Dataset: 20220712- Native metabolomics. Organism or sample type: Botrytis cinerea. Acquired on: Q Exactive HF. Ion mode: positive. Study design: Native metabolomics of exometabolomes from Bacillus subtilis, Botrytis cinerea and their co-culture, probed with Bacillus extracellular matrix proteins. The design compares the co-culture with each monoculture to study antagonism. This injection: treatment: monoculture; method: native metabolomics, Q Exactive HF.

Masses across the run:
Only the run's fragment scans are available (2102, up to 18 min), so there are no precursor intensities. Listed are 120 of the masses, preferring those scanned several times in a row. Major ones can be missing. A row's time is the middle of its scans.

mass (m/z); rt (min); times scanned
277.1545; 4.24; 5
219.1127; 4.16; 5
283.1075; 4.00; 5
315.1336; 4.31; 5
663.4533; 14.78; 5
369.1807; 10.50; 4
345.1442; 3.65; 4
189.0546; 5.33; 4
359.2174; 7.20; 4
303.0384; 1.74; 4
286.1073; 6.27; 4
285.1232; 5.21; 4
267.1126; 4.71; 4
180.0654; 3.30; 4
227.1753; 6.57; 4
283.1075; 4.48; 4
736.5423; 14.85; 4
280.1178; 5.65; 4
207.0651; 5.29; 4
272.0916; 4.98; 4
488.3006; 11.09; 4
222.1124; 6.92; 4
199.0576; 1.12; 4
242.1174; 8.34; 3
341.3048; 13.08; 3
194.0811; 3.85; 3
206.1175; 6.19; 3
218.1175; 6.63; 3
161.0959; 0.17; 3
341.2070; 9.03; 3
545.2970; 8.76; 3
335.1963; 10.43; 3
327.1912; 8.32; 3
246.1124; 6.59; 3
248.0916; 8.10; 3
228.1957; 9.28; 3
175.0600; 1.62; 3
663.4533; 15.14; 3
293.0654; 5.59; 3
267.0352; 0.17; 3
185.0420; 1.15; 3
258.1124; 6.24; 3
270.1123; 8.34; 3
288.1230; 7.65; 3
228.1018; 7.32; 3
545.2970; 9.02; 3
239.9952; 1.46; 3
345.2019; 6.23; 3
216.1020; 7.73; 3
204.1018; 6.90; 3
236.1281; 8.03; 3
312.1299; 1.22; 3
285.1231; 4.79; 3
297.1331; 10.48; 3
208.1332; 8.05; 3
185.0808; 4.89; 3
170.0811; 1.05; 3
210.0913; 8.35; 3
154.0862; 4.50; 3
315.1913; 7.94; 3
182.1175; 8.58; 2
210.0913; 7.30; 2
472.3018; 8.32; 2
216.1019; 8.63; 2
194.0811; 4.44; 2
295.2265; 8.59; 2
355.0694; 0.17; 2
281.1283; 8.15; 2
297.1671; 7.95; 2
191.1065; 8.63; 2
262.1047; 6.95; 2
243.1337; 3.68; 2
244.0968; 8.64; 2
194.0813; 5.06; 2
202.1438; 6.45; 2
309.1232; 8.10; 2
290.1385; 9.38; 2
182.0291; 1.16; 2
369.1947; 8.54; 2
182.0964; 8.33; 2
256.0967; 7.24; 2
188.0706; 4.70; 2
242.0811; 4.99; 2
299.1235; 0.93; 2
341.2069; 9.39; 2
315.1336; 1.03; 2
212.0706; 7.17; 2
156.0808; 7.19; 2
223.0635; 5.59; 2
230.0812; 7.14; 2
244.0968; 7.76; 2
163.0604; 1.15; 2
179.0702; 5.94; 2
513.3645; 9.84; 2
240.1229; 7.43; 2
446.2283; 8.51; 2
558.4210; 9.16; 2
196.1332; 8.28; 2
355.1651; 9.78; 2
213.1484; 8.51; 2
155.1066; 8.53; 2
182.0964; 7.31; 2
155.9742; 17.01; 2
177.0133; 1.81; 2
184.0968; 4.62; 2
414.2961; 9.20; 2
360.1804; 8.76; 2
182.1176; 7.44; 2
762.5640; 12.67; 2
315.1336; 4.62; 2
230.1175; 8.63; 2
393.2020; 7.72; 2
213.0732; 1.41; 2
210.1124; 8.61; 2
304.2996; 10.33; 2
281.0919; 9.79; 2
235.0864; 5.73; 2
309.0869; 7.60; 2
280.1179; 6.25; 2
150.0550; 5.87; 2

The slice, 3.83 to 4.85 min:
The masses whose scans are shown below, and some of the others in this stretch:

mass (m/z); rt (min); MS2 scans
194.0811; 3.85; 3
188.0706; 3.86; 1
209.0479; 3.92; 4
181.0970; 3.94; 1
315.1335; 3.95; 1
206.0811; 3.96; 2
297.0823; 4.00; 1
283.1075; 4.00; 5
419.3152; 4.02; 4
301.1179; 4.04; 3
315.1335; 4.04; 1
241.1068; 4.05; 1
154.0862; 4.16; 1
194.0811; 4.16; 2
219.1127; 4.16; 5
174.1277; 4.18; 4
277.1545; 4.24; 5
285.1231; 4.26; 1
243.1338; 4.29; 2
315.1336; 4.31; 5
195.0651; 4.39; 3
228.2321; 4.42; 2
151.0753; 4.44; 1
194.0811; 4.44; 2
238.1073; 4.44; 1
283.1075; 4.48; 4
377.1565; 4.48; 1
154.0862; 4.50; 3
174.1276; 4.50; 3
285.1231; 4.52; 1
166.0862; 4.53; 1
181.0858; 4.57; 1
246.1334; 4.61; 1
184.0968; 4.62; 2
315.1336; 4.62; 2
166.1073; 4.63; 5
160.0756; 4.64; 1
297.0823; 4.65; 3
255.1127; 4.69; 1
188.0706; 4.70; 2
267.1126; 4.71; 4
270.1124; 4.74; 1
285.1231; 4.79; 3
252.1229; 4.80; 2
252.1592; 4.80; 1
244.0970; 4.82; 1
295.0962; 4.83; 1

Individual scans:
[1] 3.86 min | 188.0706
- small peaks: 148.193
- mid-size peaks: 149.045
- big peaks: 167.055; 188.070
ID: Best ion formula, uncertain: C11H10NO2+. This ion alone may not settle the call.

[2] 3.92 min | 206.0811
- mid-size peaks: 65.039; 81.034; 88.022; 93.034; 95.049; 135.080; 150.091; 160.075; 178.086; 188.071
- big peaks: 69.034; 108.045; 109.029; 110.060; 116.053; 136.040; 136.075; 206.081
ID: The ion is C11H12NO3+. Confidence 0.98.
Fragment ions:
  65.039 C5H5+
  69.034 C4H5O+
  81.034 C5H5O+
  93.034 C6H5O+
  95.049 C6H7O+
  108.045 C6H6NO+
  109.029 C6H5O2+
  110.060 C6H8NO+
  135.080 C9H11O+
  136.040 C7H6NO2+
  136.075 C8H10NO+
  150.091 C9H12NO+
  178.086 C10H12NO2+
  188.071 C11H10NO2+
  206.081 C11H12NO3+ (precursor)
Chance of each structure for C11H11NO3 [M+H]+:
  1-(4-hydroxyphenyl)-3-methylpyrrolidine-2,5-dione, CC1CC(=O)N(c2ccc(O)cc2)C1=O: 0.16
  1-(4-hydroxyphenyl)piperidine-2,6-dione, O=C1CCCC(=O)N1c1ccc(O)cc1: 0.03
  other: 0.81

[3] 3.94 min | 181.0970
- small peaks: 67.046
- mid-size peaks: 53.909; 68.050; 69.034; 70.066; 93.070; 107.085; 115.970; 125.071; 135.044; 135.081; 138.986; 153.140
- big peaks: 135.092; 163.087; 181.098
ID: The ion is C9H13N2O2+. Confidence 0.98.
Fragment ions:
  68.050 C4H6N+
  69.034 C4H5O+
  70.066 C4H8N+
  93.070 C7H9+
  107.085 C8H11+
  125.071 C6H9N2O+
  135.044 C8H7O2+
  135.092 C8H11N2+
  163.087 C9H11N2O+
  181.098 C9H13N2O2+ (precursor)

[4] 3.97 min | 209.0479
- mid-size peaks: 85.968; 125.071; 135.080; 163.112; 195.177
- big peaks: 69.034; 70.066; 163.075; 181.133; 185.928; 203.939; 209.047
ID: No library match. No confident formula. Small ions: 70.066 C4H8N+, 69.034 C4H5O+.

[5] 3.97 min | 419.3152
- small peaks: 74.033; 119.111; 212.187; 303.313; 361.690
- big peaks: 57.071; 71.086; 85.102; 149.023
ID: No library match. No confident formula. Small ions: 149.023 C8H5O3+, 85.102 C6H13+.

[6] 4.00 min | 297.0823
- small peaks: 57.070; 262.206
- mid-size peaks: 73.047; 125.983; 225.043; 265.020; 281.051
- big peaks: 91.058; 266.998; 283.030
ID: Likely iron adduct ion: FeC10H25O4S+. Confidence 0.68.

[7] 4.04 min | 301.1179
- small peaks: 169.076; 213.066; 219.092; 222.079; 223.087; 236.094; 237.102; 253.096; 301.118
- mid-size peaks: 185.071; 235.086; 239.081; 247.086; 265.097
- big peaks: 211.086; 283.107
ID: Tentatively 3,4,5-trihydroxy-1-(9H-pyrido[3,4-b]indol-1-yl)pentan-1-one, O=C(CC(O)C(O)CO)c1nccc2c1[nH]c1ccccc12 (C16H16N2O4, [M+H]+). Confidence 0.64. Class: Harmala alkaloids.
Fragment ions:
  185.071 C11H9N2O+
  211.086 C13H11N2O+
  213.066 C12H9N2O2+
  235.086 C15H11N2O+
  239.081 C14H11N2O2+
  247.086 C16H11N2O+
  265.097 C16H13N2O2+
  283.107 C16H15N2O3+
  301.118 C16H17N2O4+ (precursor)
Chance of each structure for C16H16N2O4 [M+H]+:
  3,4,5-trihydroxy-1-(9H-pyrido[3,4-b]indol-1-yl)pentan-1-one, O=C(CC(O)C(O)CO)c1nccc2c1[nH]c1ccccc12: 0.64
  3,4,5-trihydroxy-2-(9H-pyrido[3,4-b]indol-1-yl)pentanal, O=CC(c1nccc2c1[nH]c1ccccc12)C(O)C(O)CO: 0.03
  other: 0.33

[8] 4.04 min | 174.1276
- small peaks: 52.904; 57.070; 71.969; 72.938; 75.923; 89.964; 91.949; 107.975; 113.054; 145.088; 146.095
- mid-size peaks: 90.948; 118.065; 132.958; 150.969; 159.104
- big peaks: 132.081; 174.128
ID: Tentatively 2,2,4-Trimethyl-1,2-dihydroquinoline, CC1=CC(C)(C)Nc2ccccc21 (C12H15N, [M+H]+). Confidence 0.66.
Fragment ions:
  57.070 C4H9+
  118.065 C8H8N+
  132.081 C9H10N+
  145.088 C10H11N+•
  159.104 C11H13N+•
  174.128 C12H16N+ (precursor)
Chance of each structure for C12H15N [M+H]+:
  2,2,4-Trimethyl-1,2-dihydroquinoline, CC1=CC(C)(C)Nc2ccccc21: 0.66
  other: 0.34

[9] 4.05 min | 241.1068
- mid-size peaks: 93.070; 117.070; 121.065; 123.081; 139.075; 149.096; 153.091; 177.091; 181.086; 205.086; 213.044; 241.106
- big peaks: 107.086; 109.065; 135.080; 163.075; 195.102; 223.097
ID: Likely formula C12H16O5 ([M+H]+, ion C12H17O5+). Confidence 0.82.
Fragment ions:
  93.070 C7H9+
  107.086 C8H11+
  109.065 C7H9O+
  117.070 C9H9+
  121.065 C8H9O+
  123.081 C8H11O+
  135.080 C9H11O+
  139.075 C8H11O2+
  149.096 C10H13O+
  153.091 C9H13O2+
  163.075 C10H11O2+
  177.091 C11H13O2+
  181.086 C10H13O3+
  195.102 C11H15O3+
  205.086 C12H13O3+
  223.097 C12H15O4+
  241.106 C12H17O5+ (precursor)

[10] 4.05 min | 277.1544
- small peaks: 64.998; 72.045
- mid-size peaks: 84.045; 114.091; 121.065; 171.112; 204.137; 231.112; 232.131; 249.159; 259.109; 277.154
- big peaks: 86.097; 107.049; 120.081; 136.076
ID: The ion is C15H21N2O3+. Confidence 1.00.
Fragment ions:
  84.045 C4H6NO+
  86.097 C5H12N+
  107.049 C7H7O+
  114.091 C6H12NO+
  120.081 C8H10N+
  121.065 C8H9O+
  136.076 C8H10NO+
  171.112 C8H15N2O2+
  249.159 C14H21N2O2+
  277.154 C15H21N2O3+ (precursor)
Chance of each structure:
  Cyclo(Tyr-Leu), CC(C)CC1NC(=O)C(Cc2ccc(O)cc2)NC1=O as [M+H]+: 0.11
  CCC(C)C1NC(=O)C(Cc2ccc(O)cc2)NC1=O as [M+H]+: 0.11
  H-Leu-Tyr-OH, CC(C)CC(N)C(=O)NC(Cc1ccc(O)cc1)C(=O)O as [M+H-H2O]+: 0.03
  other: 0.75

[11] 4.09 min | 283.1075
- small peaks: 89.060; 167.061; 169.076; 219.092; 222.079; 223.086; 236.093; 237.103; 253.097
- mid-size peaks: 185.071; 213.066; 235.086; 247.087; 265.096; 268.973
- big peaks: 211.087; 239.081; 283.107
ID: The ion is C16H15N2O3+. Confidence 1.00.
Fragment ions:
  167.061 C11H7N2+
  169.076 C11H9N2+
  185.071 C11H9N2O+
  211.087 C13H11N2O+
  213.066 C12H9N2O2+
  219.092 C15H11N2+
  222.079 C14H10N2O+•
  223.086 C14H11N2O+
  235.086 C15H11N2O+
  237.103 C15H13N2O+
  239.081 C14H11N2O2+
  247.087 C16H11N2O+
  253.097 C15H13N2O2+
  283.107 C16H15N2O3+ (precursor)

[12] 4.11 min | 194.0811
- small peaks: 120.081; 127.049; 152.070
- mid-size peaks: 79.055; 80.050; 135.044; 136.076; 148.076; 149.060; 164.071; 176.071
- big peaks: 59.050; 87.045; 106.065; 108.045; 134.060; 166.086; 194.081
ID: The ion is C10H12NO3+. Confidence 0.99.
Fragment ions:
  59.050 C3H7O+
  79.055 C6H7+
  80.050 C5H6N+
  87.045 C4H7O2+
  106.065 C7H8N+
  108.045 C6H6NO+
  120.081 C8H10N+
  134.060 C8H8NO+
  135.044 C8H7O2+
  136.076 C8H10NO+
  148.076 C9H10NO+
  149.060 C9H9O2+
  152.070 C8H10NO2+
  164.071 C9H10NO2+
  166.086 C9H12NO2+
  176.071 C10H10NO2+
  194.081 C10H12NO3+ (precursor)

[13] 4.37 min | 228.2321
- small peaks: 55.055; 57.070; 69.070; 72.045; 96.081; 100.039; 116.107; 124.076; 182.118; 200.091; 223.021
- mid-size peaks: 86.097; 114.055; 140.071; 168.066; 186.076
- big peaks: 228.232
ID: Best ion formula, uncertain: C14H30NO+. The call may need more than this one scan.

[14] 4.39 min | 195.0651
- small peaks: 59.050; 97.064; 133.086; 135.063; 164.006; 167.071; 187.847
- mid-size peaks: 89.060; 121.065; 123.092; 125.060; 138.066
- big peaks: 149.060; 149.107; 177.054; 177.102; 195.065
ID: Likely formula C10H10O4 ([M+H]+, ion C10H11O4+).

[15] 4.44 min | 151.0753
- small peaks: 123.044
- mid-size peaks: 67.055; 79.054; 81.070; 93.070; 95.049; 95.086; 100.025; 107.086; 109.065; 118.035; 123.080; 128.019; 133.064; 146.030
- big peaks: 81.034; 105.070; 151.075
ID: The ion is C9H11O2+. Confidence 1.00.
Fragment ions:
  67.055 C5H7+
  79.054 C6H7+
  81.034 C5H5O+
  81.070 C6H9+
  93.070 C7H9+
  95.049 C6H7O+
  95.086 C7H11+
  105.070 C8H9+
  107.086 C8H11+
  109.065 C7H9O+
  123.044 C7H7O2+
  123.080 C8H11O+
  133.064 C9H9O+
  151.075 C9H11O2+ (precursor)

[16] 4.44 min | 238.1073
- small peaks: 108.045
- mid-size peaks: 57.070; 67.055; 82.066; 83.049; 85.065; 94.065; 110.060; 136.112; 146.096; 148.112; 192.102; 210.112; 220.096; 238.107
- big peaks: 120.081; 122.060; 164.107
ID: Likely formula C12H15NO4 ([M+H]+, ion C12H16NO4+). Confidence 0.77.
Fragment ions:
  57.070 C4H9+
  67.055 C5H7+
  82.066 C5H8N+
  83.049 C5H7O+
  85.065 C5H9O+
  94.065 C6H8N+
  108.045 C6H6NO+
  110.060 C6H8NO+
  120.081 C8H10N+
  122.060 C7H8NO+
  136.112 C9H14N+
  146.096 C10H12N+
  148.112 C10H14N+
  164.107 C10H14NO+
  192.102 C11H14NO2+
  210.112 C11H16NO3+
  238.107 C12H16NO4+ (precursor)

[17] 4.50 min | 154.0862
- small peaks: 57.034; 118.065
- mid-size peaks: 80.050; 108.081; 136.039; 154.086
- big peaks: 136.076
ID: Likely formula C8H11NO2 ([M+H]+, ion C8H12NO2+). Confidence 0.82.
Fragment ions:
  80.050 C5H6N+
  108.081 C7H10N+
  136.076 C8H10NO+
  154.086 C8H12NO2+ (precursor)
Chance of each structure for C8H11NO2 [M+H]+:
  1-[5-(hydroxymethyl)-1H-pyrrol-2-yl]propan-1-one, CCC(=O)c1ccc(CO)[nH]1: 0.07
  4-(1H-pyrrol-2-yl)butanoic acid, O=C(O)CCCc1ccc[nH]1: 0.04
  other: 0.89

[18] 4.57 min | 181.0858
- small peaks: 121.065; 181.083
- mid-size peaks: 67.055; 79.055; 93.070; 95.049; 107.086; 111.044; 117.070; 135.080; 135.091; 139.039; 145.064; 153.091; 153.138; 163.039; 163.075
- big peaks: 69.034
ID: The ion is C10H13O3+. Confidence 1.00.
Fragment ions:
  67.055 C5H7+
  69.034 C4H5O+
  79.055 C6H7+
  93.070 C7H9+
  95.049 C6H7O+
  107.086 C8H11+
  111.044 C6H7O2+
  117.070 C9H9+
  121.065 C8H9O+
  135.080 C9H11O+
  139.039 C7H7O3+
  145.064 C10H9O+
  153.091 C9H13O2+
  163.075 C10H11O2+

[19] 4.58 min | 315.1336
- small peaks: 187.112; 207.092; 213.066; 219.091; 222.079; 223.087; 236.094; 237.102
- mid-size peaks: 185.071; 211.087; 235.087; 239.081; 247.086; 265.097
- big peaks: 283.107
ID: Likely formula C17H18N2O4 ([M+H]+, ion C17H19N2O4+). Confidence 0.99. Class: Harmala alkaloids.
Fragment ions:
  185.071 C11H9N2O+
  211.087 C13H11N2O+
  213.066 C12H9N2O2+
  235.087 C15H11N2O+
  239.081 C14H11N2O2+
  247.086 C16H11N2O+
  265.097 C16H13N2O2+
  283.107 C16H15N2O3+
Chance of each structure for C17H18N2O4 [M+H]+:
  COC(CC(=O)c1nccc2c1[nH]c1ccccc12)C(O)CO (in silico): 0.18
  other: 0.82

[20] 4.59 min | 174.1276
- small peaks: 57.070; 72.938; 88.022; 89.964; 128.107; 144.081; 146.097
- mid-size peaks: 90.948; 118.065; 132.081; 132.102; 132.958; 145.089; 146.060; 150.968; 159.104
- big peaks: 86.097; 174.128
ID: Tentatively 2,2,4-Trimethyl-1,2-dihydroquinoline, CC1=CC(C)(C)Nc2ccccc21 (C12H15N, [M+H]+). This scan alone may not settle the call. Confidence 0.65.
Fragment ions:
  57.070 C4H9+
  86.097 C5H12N+
  118.065 C8H8N+
  132.081 C9H10N+
  144.081 C10H10N+
  145.089 C10H11N+•
  146.097 C10H12N+
  159.104 C11H13N+•
  174.128 C12H16N+ (precursor)
Chance of each structure for C12H15N [M+H]+:
  2,2,4-Trimethyl-1,2-dihydroquinoline, CC1=CC(C)(C)Nc2ccccc21: 0.65
  other: 0.35

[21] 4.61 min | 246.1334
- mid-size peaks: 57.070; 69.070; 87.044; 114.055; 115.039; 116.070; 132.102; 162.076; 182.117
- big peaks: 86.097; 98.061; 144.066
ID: Level 3: related to the [M+H]+ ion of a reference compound, CCC=CC(=O)NC(CC(C)C)C(=O)O, with +O2 (+31.9898 Da). That gives C11H19NO5 ([M+H]+). Treat the relationship as a lead only.
Fragment ions:
  57.070 C4H9+
  69.070 C5H9+
  86.097 C5H12N+
  87.044 C4H7O2+
  98.061 C5H8NO+
  115.039 C5H7O3+
  132.102 C6H14NO2+
  144.066 C6H10NO3+
  162.076 C6H12NO4+

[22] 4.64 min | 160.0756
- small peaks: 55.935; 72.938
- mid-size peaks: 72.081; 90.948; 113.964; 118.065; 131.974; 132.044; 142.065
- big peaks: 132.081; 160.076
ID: The ion is C10H10NO+. Confidence 1.00.
Fragment ions:
  118.065 C8H8N+
  132.044 C8H6NO+
  132.081 C9H10N+
  142.065 C10H8N+
  160.076 C10H10NO+ (precursor)
Chance of each structure for C10H9NO [M+H]+:
  Indole-3-acetaldehyde, O=CCc1c[nH]c2ccccc12: 0.20
  other: 0.80

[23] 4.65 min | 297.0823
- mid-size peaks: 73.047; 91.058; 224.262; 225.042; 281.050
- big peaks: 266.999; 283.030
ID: Likely iron adduct ion: FeC10H25O4S+. Confidence 0.68.

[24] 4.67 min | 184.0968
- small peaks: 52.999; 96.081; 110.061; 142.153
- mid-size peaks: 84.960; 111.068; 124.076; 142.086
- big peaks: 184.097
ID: Best ion formula, uncertain: C9H14NO3+. Confidence 0.53.
Fragment ions:
  96.081 C6H10N+
  110.061 C6H8NO+
  124.076 C7H10NO+
  142.086 C7H12NO2+
  184.097 C9H14NO3+ (precursor)

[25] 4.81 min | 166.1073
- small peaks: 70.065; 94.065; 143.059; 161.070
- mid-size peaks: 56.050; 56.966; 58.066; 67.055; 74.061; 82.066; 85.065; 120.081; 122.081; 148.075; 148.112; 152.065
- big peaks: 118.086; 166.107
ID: Tentatively 2-hydroxy-N,N-bis(2-hydroxyethyl)ethanamine oxide, [O-][N+](CCO)(CCO)CCO (C6H15NO4, [M+H]+). Confidence 0.64.
Fragment ions:
  56.050 C3H6N+
  58.066 C3H8N+
  67.055 C5H7+
  74.061 C3H8NO+
  82.066 C5H8N+
  85.065 C5H9O+
  118.086 C5H12NO2+
  122.081 C4H12NO3+
  166.107 C6H16NO4+ (precursor)
Chance of each structure for C6H15NO4 [M+H]+:
  2-hydroxy-N,N-bis(2-hydroxyethyl)ethanamine oxide, [O-][N+](CCO)(CCO)CCO: 0.64
  other: 0.36

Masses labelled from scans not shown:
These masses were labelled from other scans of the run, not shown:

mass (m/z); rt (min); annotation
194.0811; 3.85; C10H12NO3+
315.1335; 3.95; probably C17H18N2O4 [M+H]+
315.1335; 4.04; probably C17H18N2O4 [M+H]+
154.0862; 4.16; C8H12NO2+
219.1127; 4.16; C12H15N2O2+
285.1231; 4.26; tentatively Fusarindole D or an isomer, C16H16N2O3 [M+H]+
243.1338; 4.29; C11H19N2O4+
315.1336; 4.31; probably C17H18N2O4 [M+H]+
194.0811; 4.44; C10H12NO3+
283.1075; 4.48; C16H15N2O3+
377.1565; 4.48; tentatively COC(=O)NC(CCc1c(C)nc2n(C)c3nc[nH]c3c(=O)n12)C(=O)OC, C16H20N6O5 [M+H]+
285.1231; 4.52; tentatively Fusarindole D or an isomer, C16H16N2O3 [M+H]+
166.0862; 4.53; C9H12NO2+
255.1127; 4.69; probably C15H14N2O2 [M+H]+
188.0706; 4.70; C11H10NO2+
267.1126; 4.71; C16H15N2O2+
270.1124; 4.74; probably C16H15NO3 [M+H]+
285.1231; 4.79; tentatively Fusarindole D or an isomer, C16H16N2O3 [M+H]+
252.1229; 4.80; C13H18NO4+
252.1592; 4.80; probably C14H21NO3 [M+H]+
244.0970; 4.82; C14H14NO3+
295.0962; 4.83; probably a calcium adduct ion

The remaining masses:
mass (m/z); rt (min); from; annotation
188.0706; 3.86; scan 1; tentatively C11H10NO2+
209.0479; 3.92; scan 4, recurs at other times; unknown (perhaps background, or a peak's tail)
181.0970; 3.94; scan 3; C9H13N2O2+
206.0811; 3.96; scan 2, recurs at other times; C11H12NO3+ (perhaps background, or a peak's tail)
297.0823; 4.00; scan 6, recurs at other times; probably an iron adduct ion (perhaps background, or a peak's tail)
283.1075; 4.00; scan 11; C16H15N2O3+
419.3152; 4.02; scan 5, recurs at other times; unknown (perhaps background, or a peak's tail)
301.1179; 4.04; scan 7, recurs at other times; tentatively 3,4,5-trihydroxy-1-(9H-pyrido[3,4-b]indol-1-yl)pentan-1-one, C16H16N2O4 [M+H]+ (perhaps background, or a peak's tail)
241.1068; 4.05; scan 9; probably C12H16O5 [M+H]+
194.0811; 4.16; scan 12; C10H12NO3+
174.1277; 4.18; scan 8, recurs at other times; tentatively 2,2,4-Trimethyl-1,2-dihydroquinoline, C12H15N [M+H]+, usually a lab contaminant (perhaps background, or a peak's tail)
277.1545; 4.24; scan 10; C15H21N2O3+
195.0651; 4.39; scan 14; probably C10H10O4 [M+H]+
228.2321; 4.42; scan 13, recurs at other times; tentatively C14H30NO+ (perhaps background, or a peak's tail)
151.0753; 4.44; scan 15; C9H11O2+
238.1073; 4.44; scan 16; probably C12H15NO4 [M+H]+
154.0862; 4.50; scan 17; probably C8H11NO2 [M+H]+
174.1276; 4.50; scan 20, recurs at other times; tentatively 2,2,4-Trimethyl-1,2-dihydroquinoline, C12H15N [M+H]+, usually a lab contaminant (perhaps background, or a peak's tail)
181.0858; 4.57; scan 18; C10H13O3+
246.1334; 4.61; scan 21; probably C11H19NO5 [M+H]+
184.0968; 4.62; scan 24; tentatively C9H14NO3+
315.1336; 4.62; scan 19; probably C17H18N2O4 [M+H]+
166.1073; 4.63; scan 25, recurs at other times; tentatively 2-hydroxy-N,N-bis(2-hydroxyethyl)ethanamine oxide, C6H15NO4 [M+H]+, usually a lab contaminant (perhaps background, or a peak's tail)
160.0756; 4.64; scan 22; C10H10NO+
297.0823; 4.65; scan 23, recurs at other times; probably an iron adduct ion (perhaps background, or a peak's tail)